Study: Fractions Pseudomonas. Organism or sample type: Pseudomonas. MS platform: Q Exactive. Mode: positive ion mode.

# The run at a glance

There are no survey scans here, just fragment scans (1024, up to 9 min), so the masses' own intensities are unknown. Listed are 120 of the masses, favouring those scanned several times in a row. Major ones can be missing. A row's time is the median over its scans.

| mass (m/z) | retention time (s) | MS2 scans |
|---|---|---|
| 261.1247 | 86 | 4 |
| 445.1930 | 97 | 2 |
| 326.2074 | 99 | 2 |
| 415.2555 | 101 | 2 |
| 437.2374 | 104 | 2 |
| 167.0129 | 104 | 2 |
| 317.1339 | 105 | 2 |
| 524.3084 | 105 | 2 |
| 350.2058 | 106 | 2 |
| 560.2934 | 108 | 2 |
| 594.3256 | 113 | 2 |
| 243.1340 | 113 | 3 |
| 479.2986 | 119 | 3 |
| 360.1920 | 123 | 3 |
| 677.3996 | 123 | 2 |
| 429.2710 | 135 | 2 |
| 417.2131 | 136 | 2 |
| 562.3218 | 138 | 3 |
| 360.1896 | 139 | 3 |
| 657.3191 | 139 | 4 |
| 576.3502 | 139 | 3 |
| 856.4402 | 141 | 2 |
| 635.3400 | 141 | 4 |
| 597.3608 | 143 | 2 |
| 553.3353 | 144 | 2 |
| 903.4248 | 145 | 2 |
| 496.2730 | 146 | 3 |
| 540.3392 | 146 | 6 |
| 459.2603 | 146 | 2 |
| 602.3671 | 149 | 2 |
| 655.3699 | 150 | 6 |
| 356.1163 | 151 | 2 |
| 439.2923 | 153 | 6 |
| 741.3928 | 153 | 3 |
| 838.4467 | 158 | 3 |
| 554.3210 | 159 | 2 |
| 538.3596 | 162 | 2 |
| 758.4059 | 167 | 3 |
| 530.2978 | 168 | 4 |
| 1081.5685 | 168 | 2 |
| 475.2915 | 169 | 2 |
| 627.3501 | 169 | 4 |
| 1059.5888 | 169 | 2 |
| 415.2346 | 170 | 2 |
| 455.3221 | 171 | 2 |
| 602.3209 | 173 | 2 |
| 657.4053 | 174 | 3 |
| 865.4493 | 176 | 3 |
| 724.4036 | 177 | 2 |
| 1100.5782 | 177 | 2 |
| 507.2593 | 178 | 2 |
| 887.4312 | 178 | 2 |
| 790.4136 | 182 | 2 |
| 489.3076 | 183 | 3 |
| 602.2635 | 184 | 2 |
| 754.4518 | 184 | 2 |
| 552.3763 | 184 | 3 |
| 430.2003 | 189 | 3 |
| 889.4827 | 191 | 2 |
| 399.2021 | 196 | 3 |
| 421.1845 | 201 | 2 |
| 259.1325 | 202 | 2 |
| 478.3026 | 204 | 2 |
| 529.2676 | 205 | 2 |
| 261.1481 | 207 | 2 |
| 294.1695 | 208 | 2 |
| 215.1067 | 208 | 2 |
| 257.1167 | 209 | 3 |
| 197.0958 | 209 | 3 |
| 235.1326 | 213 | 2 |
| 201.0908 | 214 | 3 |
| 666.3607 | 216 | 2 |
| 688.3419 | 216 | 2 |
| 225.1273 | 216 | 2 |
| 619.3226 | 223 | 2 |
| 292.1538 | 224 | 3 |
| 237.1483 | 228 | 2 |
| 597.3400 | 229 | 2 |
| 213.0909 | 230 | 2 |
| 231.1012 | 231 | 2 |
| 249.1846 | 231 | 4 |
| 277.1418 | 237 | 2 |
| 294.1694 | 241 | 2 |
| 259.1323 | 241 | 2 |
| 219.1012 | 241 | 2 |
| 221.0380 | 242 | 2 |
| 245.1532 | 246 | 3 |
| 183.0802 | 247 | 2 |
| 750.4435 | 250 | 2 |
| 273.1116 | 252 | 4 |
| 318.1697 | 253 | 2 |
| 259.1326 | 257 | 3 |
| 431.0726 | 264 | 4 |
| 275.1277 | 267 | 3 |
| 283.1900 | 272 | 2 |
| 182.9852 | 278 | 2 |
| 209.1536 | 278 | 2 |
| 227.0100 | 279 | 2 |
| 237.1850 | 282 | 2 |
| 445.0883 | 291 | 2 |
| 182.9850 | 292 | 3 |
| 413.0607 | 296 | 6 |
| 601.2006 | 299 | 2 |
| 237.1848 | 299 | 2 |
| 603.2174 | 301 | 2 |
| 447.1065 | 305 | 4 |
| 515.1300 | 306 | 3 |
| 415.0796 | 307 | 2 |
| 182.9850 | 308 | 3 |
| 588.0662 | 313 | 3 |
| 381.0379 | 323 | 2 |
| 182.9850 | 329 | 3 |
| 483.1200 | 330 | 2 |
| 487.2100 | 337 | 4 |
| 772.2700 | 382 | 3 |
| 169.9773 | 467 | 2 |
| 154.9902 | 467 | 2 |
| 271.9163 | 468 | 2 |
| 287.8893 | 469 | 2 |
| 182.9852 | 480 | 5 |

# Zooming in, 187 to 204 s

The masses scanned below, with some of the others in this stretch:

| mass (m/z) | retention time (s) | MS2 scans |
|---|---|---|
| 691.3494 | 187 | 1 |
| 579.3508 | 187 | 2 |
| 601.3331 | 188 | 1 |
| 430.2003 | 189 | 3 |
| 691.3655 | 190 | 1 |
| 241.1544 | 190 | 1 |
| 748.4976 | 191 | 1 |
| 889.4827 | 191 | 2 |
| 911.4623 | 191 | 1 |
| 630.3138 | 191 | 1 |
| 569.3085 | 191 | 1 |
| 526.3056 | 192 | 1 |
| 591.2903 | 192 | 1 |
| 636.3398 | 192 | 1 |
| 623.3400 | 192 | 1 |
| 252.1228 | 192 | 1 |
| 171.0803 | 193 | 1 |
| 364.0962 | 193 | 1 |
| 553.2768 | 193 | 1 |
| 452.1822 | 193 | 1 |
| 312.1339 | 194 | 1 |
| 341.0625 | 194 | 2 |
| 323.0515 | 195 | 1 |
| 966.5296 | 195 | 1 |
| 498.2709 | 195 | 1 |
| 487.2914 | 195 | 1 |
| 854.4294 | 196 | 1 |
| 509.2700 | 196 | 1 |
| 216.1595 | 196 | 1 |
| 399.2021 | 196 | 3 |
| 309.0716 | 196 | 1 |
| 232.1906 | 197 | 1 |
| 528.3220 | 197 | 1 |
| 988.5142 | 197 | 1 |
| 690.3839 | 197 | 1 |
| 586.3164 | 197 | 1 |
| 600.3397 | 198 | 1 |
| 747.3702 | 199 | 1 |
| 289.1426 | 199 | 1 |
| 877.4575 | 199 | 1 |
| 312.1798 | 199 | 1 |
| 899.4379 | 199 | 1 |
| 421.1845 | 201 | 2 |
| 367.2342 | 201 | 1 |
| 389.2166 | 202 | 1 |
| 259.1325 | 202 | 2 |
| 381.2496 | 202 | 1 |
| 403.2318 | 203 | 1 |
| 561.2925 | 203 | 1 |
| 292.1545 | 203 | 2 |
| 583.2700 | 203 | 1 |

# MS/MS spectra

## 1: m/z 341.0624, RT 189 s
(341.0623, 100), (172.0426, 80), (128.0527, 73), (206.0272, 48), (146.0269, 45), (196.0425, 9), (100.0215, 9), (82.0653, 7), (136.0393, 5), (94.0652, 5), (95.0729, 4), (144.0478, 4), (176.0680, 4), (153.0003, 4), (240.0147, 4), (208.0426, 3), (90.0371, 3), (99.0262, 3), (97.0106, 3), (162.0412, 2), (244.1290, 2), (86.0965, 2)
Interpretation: Ion C14H17N2O4S2+, likely [M+H]+ of C14H16N2O4S2; structure open. Class: Carboxylic acids and derivatives.
Peak assignments:
  341.0623 precursor
  240.0147 C10H10NO2S2+
  208.0426 C10H10NO2S+
  206.0272 C10H8NO2S+
  196.0425 C9H10NO2S+
  172.0426 C7H10NO2S+
  153.0003 C7H5O2S+
  146.0269 C5H8NO2S+
  144.0478 C6H10NOS+
  136.0393 C7H6NO2+
  128.0527 C6H10NS+
  100.0215 C4H6NS+
  94.0652 C6H8N+
  82.0653 C5H8N+

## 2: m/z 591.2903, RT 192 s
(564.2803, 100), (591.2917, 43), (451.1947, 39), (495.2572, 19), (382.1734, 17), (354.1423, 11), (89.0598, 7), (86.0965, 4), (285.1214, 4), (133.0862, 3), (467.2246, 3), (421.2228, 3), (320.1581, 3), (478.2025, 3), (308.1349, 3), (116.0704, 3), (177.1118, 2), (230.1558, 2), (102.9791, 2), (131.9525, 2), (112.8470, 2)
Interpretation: Ion formula probably C29H40N6NaO6+. Another ion of the same compound would help confirm this.
Peak assignments:
  591.2917 precursor
  564.2803 C28H39N5NaO6+ (HCN lost)
  451.1947 C22H28N4NaO5+
  86.0965 C5H12N+

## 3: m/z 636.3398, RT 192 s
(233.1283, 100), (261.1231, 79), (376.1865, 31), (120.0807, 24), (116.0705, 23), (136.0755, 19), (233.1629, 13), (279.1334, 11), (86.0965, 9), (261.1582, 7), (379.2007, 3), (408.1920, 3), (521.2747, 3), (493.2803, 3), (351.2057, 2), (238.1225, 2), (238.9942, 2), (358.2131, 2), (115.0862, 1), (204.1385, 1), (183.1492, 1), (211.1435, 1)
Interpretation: Ion C34H46N5O7+, likely [M+H]+ of C34H45N5O7; structure open.
Peak assignments:
  376.1865 C19H26N3O5+
  279.1334 C14H19N2O4+
  261.1231 C14H17N2O3+
  233.1283 C13H17N2O2+
  136.0755 C8H10NO+
  120.0807 C8H10N+
  116.0705 C5H10NO2+
  86.0965 C5H12N+
Candidates for C34H45N5O7 [M+H]+, with the chance of each:
  0.06 CC(C)CC(NC(=O)C(N)Cc1ccccc1)C(=O)N1CCCC1C(=O)NC(Cc1ccc(O)cc1)C(=O)N1CCCC1C(=O)O (in silico)
  0.05 CCC(C)C(NC(=O)C(N)Cc1ccccc1)C(=O)N1CCCC1C(=O)NC(Cc1ccc(O)cc1)C(=O)N1CCCC1C(=O)O (in silico)
  0.89 something else

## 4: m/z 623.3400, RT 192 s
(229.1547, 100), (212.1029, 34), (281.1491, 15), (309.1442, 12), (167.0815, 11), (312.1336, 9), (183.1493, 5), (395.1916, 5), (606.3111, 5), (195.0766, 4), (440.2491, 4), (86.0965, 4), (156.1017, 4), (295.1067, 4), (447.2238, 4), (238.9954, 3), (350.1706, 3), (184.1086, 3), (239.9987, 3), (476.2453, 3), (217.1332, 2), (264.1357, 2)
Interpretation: Ion C29H47N6O9+, likely [M+H]+ of C29H46N6O9; structure open.
Peak assignments:
  606.3111 C29H44N5O9+ (NH3 lost)
  440.2491 C20H34N5O6+
  395.1916 C18H27N4O6+
  312.1336 C17H18N3O3+
  281.1491 C14H21N2O4+
  229.1547 C11H21N2O3+
  212.1029 C9H14N3O3+
  195.0766 C9H11N2O3+
  183.1493 C10H19N2O+
  167.0815 C8H11N2O2+
  86.0965 C5H12N+

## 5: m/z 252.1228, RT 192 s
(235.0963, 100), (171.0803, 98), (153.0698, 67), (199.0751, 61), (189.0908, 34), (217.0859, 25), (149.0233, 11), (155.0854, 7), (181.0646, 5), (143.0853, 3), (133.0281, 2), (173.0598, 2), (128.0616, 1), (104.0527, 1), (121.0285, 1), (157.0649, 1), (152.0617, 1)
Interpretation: The ion is C13H18NO4+.
Peak assignments:
  235.0963 C13H15O4+ (NH3 lost)
  217.0859 C13H13O3+ (H2O + NH3 lost)
  199.0751 C13H11O2+ (2 H2O + NH3 lost)
  189.0908 C12H13O2+ (CH5NO2 lost)
  181.0646 C13H9O+
  171.0803 C12H11O+
  155.0854 C12H11+
  153.0698 C12H9+
  149.0233 C8H5O3+

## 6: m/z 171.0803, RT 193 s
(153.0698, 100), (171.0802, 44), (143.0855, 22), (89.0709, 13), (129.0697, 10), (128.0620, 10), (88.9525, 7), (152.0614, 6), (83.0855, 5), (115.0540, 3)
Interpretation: The ion is C12H11O+.
Peak assignments:
  171.0802 precursor
  153.0698 C12H9+ (H2O lost)
  143.0855 C11H11+ (CO lost)
  129.0697 C10H9+ (C2H2O lost)
  128.0620 C10H8+•

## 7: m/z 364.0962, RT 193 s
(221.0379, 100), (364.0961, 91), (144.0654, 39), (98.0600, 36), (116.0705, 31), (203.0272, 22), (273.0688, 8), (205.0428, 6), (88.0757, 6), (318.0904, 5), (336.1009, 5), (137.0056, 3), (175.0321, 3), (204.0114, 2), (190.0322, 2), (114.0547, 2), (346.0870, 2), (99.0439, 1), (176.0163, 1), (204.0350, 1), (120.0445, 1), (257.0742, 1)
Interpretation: Ion formula probably C16H18N3O5S+.
Peak assignments:
  364.0961 precursor
  336.1009 C15H18N3O4S+ (CO lost)
  318.0904 C15H16N3O3S+ (CH2O2 lost)
  273.0688 C14H13N2O2S+ (C2H5NO3 lost)
  221.0379 C10H9N2O2S+
  205.0428 C10H9N2OS+
  203.0272 C10H7N2OS+
  144.0654 C6H10NO3+
  116.0705 C5H10NO2+
  98.0600 C5H8NO+
  88.0757 C4H10NO+

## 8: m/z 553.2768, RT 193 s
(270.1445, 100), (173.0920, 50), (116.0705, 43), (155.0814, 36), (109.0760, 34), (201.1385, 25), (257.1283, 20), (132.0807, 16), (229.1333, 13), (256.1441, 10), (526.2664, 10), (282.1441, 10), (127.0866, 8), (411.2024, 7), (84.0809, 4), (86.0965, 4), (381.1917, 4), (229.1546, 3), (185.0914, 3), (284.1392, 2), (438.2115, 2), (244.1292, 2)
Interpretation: Ion formula probably C28H37N6O6+.
Peak assignments:
  526.2664 C27H36N5O6+ (HCN lost)
  411.2024 C22H27N4O4+
  282.1441 C13H20N3O4+
  270.1445 C12H20N3O4+
  257.1283 C15H17N2O2+
  256.1441 C15H18N3O+
  229.1333 C14H17N2O+
  201.1385 C13H17N2+
  173.0920 C7H13N2O3+
  155.0814 C7H11N2O2+
  132.0807 C9H10N+
  127.0866 C6H11N2O+
  116.0705 C5H10NO2+
  109.0760 C6H9N2+
  86.0965 C5H12N+
  84.0809 C5H10N+

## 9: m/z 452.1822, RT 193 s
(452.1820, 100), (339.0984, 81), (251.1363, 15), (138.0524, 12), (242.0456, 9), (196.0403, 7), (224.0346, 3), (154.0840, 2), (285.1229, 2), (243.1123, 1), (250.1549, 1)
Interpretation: Ion C19H31N3NaO6S+, likely [M+Na]+ of C19H31N3O6S; structure open. Class: Carboxylic acids and derivatives.
Peak assignments:
  452.1820 precursor
  339.0984 C13H20N2NaO5S+
  251.1363 C11H20N2NaO3+
  196.0403 C7H11NNaO2S+
  138.0524 C5H9NNaO2+

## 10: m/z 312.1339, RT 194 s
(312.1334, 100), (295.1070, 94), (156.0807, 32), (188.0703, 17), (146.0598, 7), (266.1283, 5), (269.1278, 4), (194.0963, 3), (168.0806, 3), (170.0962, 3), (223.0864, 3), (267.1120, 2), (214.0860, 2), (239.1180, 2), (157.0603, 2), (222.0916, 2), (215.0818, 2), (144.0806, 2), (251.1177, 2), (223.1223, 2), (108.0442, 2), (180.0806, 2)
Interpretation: Ion C17H18N3O3+, likely [M+H]+ of C17H17N3O3; structure open.
Peak assignments:
  312.1334 precursor
  295.1070 C17H15N2O3+ (NH3 lost)
  269.1278 C16H17N2O2+ (HNCO lost)
  266.1283 C16H16N3O+ (CH2O2 lost)
  188.0703 C11H10NO2+
  156.0807 C11H10N+
  146.0598 C9H8NO+

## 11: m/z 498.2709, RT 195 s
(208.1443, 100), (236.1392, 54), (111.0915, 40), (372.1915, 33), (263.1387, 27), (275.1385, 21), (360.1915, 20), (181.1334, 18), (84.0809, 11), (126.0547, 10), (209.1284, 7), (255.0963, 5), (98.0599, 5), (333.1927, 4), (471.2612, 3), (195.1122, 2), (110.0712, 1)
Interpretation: Small ions: 111.0915 C6H11N2+, 84.0809 C5H10N+. Candidate ion formulas, none certain: C26H36N5O5+ 0.15. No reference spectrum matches.

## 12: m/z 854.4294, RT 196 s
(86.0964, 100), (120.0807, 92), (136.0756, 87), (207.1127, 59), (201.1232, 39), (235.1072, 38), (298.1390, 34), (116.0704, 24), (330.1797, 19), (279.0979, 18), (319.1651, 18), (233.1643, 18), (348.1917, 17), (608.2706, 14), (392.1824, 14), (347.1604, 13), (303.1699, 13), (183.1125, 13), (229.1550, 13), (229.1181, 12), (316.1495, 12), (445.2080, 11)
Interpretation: Ion formula probably C42H60N7O12+.
Peak assignments:
  316.1495 C13H22N3O6+
  303.1699 C17H23N2O3+
  298.1390 C13H20N3O5+
  235.1072 C12H15N2O3+
  233.1643 C14H21N2O+
  229.1550 C11H21N2O3+
  229.1181 C10H17N2O4+
  207.1127 C11H15N2O2+
  201.1232 C9H17N2O3+
  183.1125 C9H15N2O2+
  136.0756 C8H10NO+
  120.0807 C8H10N+
  116.0704 C5H10NO2+
  86.0964 C5H12N+

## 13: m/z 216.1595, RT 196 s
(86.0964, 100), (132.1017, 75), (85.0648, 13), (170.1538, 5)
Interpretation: Ion C11H22NO3+, likely [M+H]+ of C11H21NO3; structure open. Class: Carboxylic acids and derivatives.
Peak assignments:
  170.1538 C10H20NO+ (CH2O2 lost)
  132.1017 C6H14NO2+ (C5H8O lost)
  86.0964 C5H12N+
  85.0648 C5H9O+
Candidates for C11H21NO3 [M+H]+, with the chance of each:
  0.05 4-methyl-2-(3-methylbutanoylamino)pentanoic acid, CC(C)CC(=O)NC(CC(C)C)C(=O)O (in silico)
  0.05 4-methyl-2-(2-methylbutanoylamino)pentanoic acid, CCC(C)C(=O)NC(CC(C)C)C(=O)O
  0.90 something else

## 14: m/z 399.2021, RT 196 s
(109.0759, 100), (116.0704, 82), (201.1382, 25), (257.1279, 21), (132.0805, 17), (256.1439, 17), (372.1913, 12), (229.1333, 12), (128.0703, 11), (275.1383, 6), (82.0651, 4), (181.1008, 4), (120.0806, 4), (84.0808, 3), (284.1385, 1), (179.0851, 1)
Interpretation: Ion C21H27N4O4+, likely [M+H]+ of C21H26N4O4; structure open. Class: Carboxylic acids and derivatives.
Peak assignments:
  372.1913 C20H26N3O4+ (HCN lost)
  275.1383 C15H19N2O3+
  257.1279 C15H17N2O2+
  256.1439 C15H18N3O+
  229.1333 C14H17N2O+
  201.1382 C13H17N2+
  132.0805 C9H10N+
  128.0703 C6H10NO2+
  116.0704 C5H10NO2+
  109.0759 C6H9N2+
  82.0651 C5H8N+
Candidates for C21H26N4O4 [M+H]+, with the chance of each:
  0.17 N#CCN1CCCC1C(=O)NC(Cc1ccccc1)C(=O)N1CCCC1C(=O)O (in silico)
  0.83 something else

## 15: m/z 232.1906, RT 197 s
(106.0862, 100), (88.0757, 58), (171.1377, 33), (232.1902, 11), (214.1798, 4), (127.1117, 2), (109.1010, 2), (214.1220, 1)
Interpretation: [M+H]+ of C12H25NO3, probably N,N-bis(2-hydroxyethyl)octanamide, CCCCCCCC(=O)N(CCO)CCO. Class: Fatty Acyls.
Peak assignments:
  232.1902 precursor
  214.1798 C12H24NO2+ (H2O lost)
  171.1377 C10H19O2+ (C2H7NO lost)
  106.0862 C4H12NO2+ from *N(CCO)CCO
  88.0757 C4H10NO+
Candidates for C12H25NO3 [M+H]+, with the chance of each:
  0.78 N,N-bis(2-hydroxyethyl)octanamide, CCCCCCCC(=O)N(CCO)CCO
  0.22 something else

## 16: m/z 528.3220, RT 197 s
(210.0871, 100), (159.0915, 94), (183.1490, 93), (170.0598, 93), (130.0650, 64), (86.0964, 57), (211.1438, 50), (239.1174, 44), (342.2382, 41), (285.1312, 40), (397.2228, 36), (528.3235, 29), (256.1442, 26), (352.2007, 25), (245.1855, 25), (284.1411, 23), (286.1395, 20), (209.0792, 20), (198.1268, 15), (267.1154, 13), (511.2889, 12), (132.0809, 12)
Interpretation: Small ions: 159.0915 C10H11N2+, 132.0809 C9H10N+, 130.0650 C9H8N+, 86.0964 C5H12N+. Commonly read as 159.0915 (tryptophan immonium), 130.0650 (indole methylene), 86.0964 (leucine or isoleucine immonium), though other structures fit. No formula scored well. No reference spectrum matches.

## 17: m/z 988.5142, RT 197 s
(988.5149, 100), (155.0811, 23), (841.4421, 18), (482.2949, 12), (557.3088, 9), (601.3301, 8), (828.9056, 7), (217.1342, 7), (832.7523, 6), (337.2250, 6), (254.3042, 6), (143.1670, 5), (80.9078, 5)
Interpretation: Ion formula probably C48H71N9NaO12+. Another ion of the same compound would help confirm this.
Peak assignments:
  988.5149 precursor
  337.2250 C20H30N2NaO+
  217.1342 C13H17N2O+
  155.0811 C7H11N2O2+

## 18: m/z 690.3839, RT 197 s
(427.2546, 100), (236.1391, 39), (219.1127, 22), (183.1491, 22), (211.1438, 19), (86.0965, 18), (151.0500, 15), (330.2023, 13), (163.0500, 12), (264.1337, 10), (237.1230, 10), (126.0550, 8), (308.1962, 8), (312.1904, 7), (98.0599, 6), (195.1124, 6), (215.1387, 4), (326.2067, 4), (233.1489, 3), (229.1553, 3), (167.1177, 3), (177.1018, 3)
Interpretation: Small ions: 126.0550 C6H8NO2+, 98.0599 C5H8NO+, 86.0965 C5H12N+. Commonly read as 86.0965 (leucine or isoleucine immonium), though other structures fit. No formula scored well. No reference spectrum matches.

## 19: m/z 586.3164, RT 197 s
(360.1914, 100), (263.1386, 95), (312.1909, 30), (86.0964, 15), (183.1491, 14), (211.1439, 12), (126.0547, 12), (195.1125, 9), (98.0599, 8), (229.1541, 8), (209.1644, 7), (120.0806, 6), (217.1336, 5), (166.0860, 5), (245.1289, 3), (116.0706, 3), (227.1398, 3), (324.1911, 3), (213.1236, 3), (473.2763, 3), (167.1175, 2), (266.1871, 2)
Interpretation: Small ions: 120.0806 C8H10N+, 98.0599 C5H8NO+, 86.0964 C5H12N+. Candidate ion formulas, none certain: C28H48N3O8S+ 0.11. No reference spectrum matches.

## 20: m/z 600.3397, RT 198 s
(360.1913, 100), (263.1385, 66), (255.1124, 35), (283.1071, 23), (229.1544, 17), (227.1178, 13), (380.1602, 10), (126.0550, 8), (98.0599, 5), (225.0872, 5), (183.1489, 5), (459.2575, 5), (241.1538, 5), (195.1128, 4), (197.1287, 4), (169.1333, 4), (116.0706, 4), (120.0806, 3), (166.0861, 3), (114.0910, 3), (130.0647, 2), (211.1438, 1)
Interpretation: Ion C31H46N5O7+, likely [M+H]+ of C31H45N5O7; structure open. Class: Polypeptides.
Peak assignments:
  459.2575 C24H35N4O5+
  380.1602 C21H22N3O4+
  360.1913 C19H26N3O4+
  283.1071 C16H15N2O3+
  263.1385 C14H19N2O3+
  255.1124 C15H15N2O2+
  241.1538 C12H21N2O3+
  229.1544 C11H21N2O3+
  227.1178 C14H15N2O+
  225.0872 C10H13N2O4+
  195.1128 C10H15N2O2+
  183.1489 C10H19N2O+
  126.0550 C6H8NO2+
  98.0599 C5H8NO+

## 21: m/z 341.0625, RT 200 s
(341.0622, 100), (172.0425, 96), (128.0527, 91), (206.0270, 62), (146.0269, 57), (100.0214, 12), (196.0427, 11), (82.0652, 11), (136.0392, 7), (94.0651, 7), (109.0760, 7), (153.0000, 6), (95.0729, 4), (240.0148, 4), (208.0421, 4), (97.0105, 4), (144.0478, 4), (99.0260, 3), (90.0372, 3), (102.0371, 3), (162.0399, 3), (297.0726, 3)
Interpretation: Ion C14H17N2O4S2+, likely [M+H]+ of C14H16N2O4S2; structure open. Class: Carboxylic acids and derivatives.
Peak assignments:
  341.0622 precursor
  240.0148 C10H10NO2S2+
  208.0421 C10H10NO2S+
  206.0270 C10H8NO2S+
  196.0427 C9H10NO2S+
  172.0425 C7H10NO2S+
  153.0000 C7H5O2S+
  146.0269 C5H8NO2S+
  136.0392 C7H6NO2+
  128.0527 C6H10NS+
  109.0760 C6H9N2+
  100.0214 C4H6NS+
  97.0105 C5H5S+
  94.0651 C6H8N+
  82.0652 C5H8N+

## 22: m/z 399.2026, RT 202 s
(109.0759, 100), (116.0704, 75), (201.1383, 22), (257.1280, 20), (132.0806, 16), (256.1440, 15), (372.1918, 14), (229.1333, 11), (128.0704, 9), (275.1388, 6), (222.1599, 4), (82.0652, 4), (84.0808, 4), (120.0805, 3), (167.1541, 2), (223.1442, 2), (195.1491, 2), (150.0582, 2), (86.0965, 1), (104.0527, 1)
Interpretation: Ion C21H27N4O4+, likely [M+H]+ of C21H26N4O4; structure open. Class: Carboxylic acids and derivatives.
Peak assignments:
  372.1918 C20H26N3O4+ (HCN lost)
  275.1388 C15H19N2O3+
  257.1280 C15H17N2O2+
  256.1440 C15H18N3O+
  229.1333 C14H17N2O+
  201.1383 C13H17N2+
  132.0806 C9H10N+
  128.0704 C6H10NO2+
  116.0704 C5H10NO2+
  109.0759 C6H9N2+
Candidates for C21H26N4O4 [M+H]+, with the chance of each:
  0.17 N#CCN1CCCC1C(=O)NC(Cc1ccccc1)C(=O)N1CCCC1C(=O)O (in silico)
  0.83 something else

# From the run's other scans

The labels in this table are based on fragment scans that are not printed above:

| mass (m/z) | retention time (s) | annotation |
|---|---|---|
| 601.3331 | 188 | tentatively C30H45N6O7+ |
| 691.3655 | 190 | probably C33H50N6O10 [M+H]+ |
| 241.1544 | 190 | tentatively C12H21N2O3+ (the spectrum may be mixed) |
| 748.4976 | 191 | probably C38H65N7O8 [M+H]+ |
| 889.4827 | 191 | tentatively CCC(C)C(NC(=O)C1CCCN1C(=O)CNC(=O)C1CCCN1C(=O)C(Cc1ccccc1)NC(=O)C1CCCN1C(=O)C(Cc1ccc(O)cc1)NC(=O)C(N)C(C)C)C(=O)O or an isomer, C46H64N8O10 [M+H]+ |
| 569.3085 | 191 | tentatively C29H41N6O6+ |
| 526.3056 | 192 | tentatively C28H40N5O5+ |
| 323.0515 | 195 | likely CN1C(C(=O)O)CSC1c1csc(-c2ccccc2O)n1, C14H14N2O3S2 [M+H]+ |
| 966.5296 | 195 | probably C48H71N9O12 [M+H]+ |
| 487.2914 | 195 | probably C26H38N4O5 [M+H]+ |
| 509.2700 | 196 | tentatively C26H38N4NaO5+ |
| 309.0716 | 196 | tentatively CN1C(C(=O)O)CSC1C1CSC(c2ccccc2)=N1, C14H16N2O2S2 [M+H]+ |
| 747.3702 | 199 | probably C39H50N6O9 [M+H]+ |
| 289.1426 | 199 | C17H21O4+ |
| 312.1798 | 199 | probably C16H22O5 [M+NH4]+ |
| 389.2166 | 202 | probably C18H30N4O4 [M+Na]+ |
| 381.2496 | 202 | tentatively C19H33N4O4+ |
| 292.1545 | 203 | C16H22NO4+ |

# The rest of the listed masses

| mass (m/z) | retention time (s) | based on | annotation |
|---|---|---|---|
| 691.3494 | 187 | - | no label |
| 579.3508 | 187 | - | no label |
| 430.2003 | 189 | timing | probably [M+H]+ of the molecule that gives 452.1822 (C19H31N3O6S) |
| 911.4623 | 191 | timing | probably [M+Na]+ of the molecule that gives 889.4827 (C46H64N8O10) |
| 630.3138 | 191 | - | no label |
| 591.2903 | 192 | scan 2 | tentatively C29H40N6NaO6+ |
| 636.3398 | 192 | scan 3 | probably C34H45N5O7 [M+H]+ |
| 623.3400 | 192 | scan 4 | probably C29H46N6O9 [M+H]+ |
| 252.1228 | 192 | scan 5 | C13H18NO4+ |
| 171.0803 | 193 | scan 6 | C12H11O+ |
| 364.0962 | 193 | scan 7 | tentatively C16H18N3O5S+ |
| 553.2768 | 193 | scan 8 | tentatively C28H37N6O6+ |
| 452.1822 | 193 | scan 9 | probably C19H31N3O6S [M+Na]+ |
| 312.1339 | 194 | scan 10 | probably C17H17N3O3 [M+H]+ |
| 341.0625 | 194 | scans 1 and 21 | probably C14H16N2O4S2 [M+H]+ |
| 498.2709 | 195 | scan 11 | no label |
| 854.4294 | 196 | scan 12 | tentatively C42H60N7O12+ |
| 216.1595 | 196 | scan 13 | probably C11H21NO3 [M+H]+ |
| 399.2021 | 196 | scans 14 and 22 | probably C21H26N4O4 [M+H]+ |
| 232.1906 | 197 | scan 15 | likely N,N-bis(2-hydroxyethyl)octanamide, C12H25NO3 [M+H]+, usually a lab contaminant |
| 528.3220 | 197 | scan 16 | no label |
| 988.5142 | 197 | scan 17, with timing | probably [M+Na]+ of the molecule that gives 966.5296 (C48H71N9O12) |
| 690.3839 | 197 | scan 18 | no label |
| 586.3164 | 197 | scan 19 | no label |
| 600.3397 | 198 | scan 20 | probably C31H45N5O7 [M+H]+ |
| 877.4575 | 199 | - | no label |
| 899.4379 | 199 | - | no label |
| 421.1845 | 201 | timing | probably [M+Na]+ of the molecule that gives 399.2021 (C21H26N4O4) |
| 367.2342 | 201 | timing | probably [M+H]+ of the molecule that gives 389.2166 (C18H30N4O4) |
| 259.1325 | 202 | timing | probably [M+H-2H2O]+ of the molecule that gives 312.1798 (C16H22O5) |
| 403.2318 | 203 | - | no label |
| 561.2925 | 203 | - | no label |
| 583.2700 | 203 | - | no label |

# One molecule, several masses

- At 191 s, 2 masses probably come from one molecule, tentatively CCC(C)C(NC(=O)C1CCCN1C(=O)CNC(=O)C1CCCN1C(=O)C(Cc1ccccc1)NC(=O)C1CCCN1C(=O)C(Cc1ccc(O)cc1)NC(=O)C(N)C(C)C)C(=O)O or an isomer (C46H64N8O10): 889.4827 [M+H]+ and 911.4623 [M+Na]+.
- At 193 s, 2 masses probably come from one molecule, C19H31N3O6S: 452.1822 [M+Na]+ and 430.2003 [M+H]+.
- At 195 s, 2 masses probably come from one molecule, C48H71N9O12: 966.5296 [M+H]+ and 988.5142 [M+Na]+.
- At 196 s, 2 masses probably come from one molecule, C21H26N4O4: 399.2021 [M+H]+ and 421.1845 [M+Na]+.
- At 199 s, 2 masses probably come from one molecule, C16H22O5: 312.1798 [M+NH4]+ and 259.1325 [M+H-2H2O]+.
- At 202 s, 2 masses probably come from one molecule, C18H30N4O4: 389.2166 [M+Na]+ and 367.2342 [M+H]+.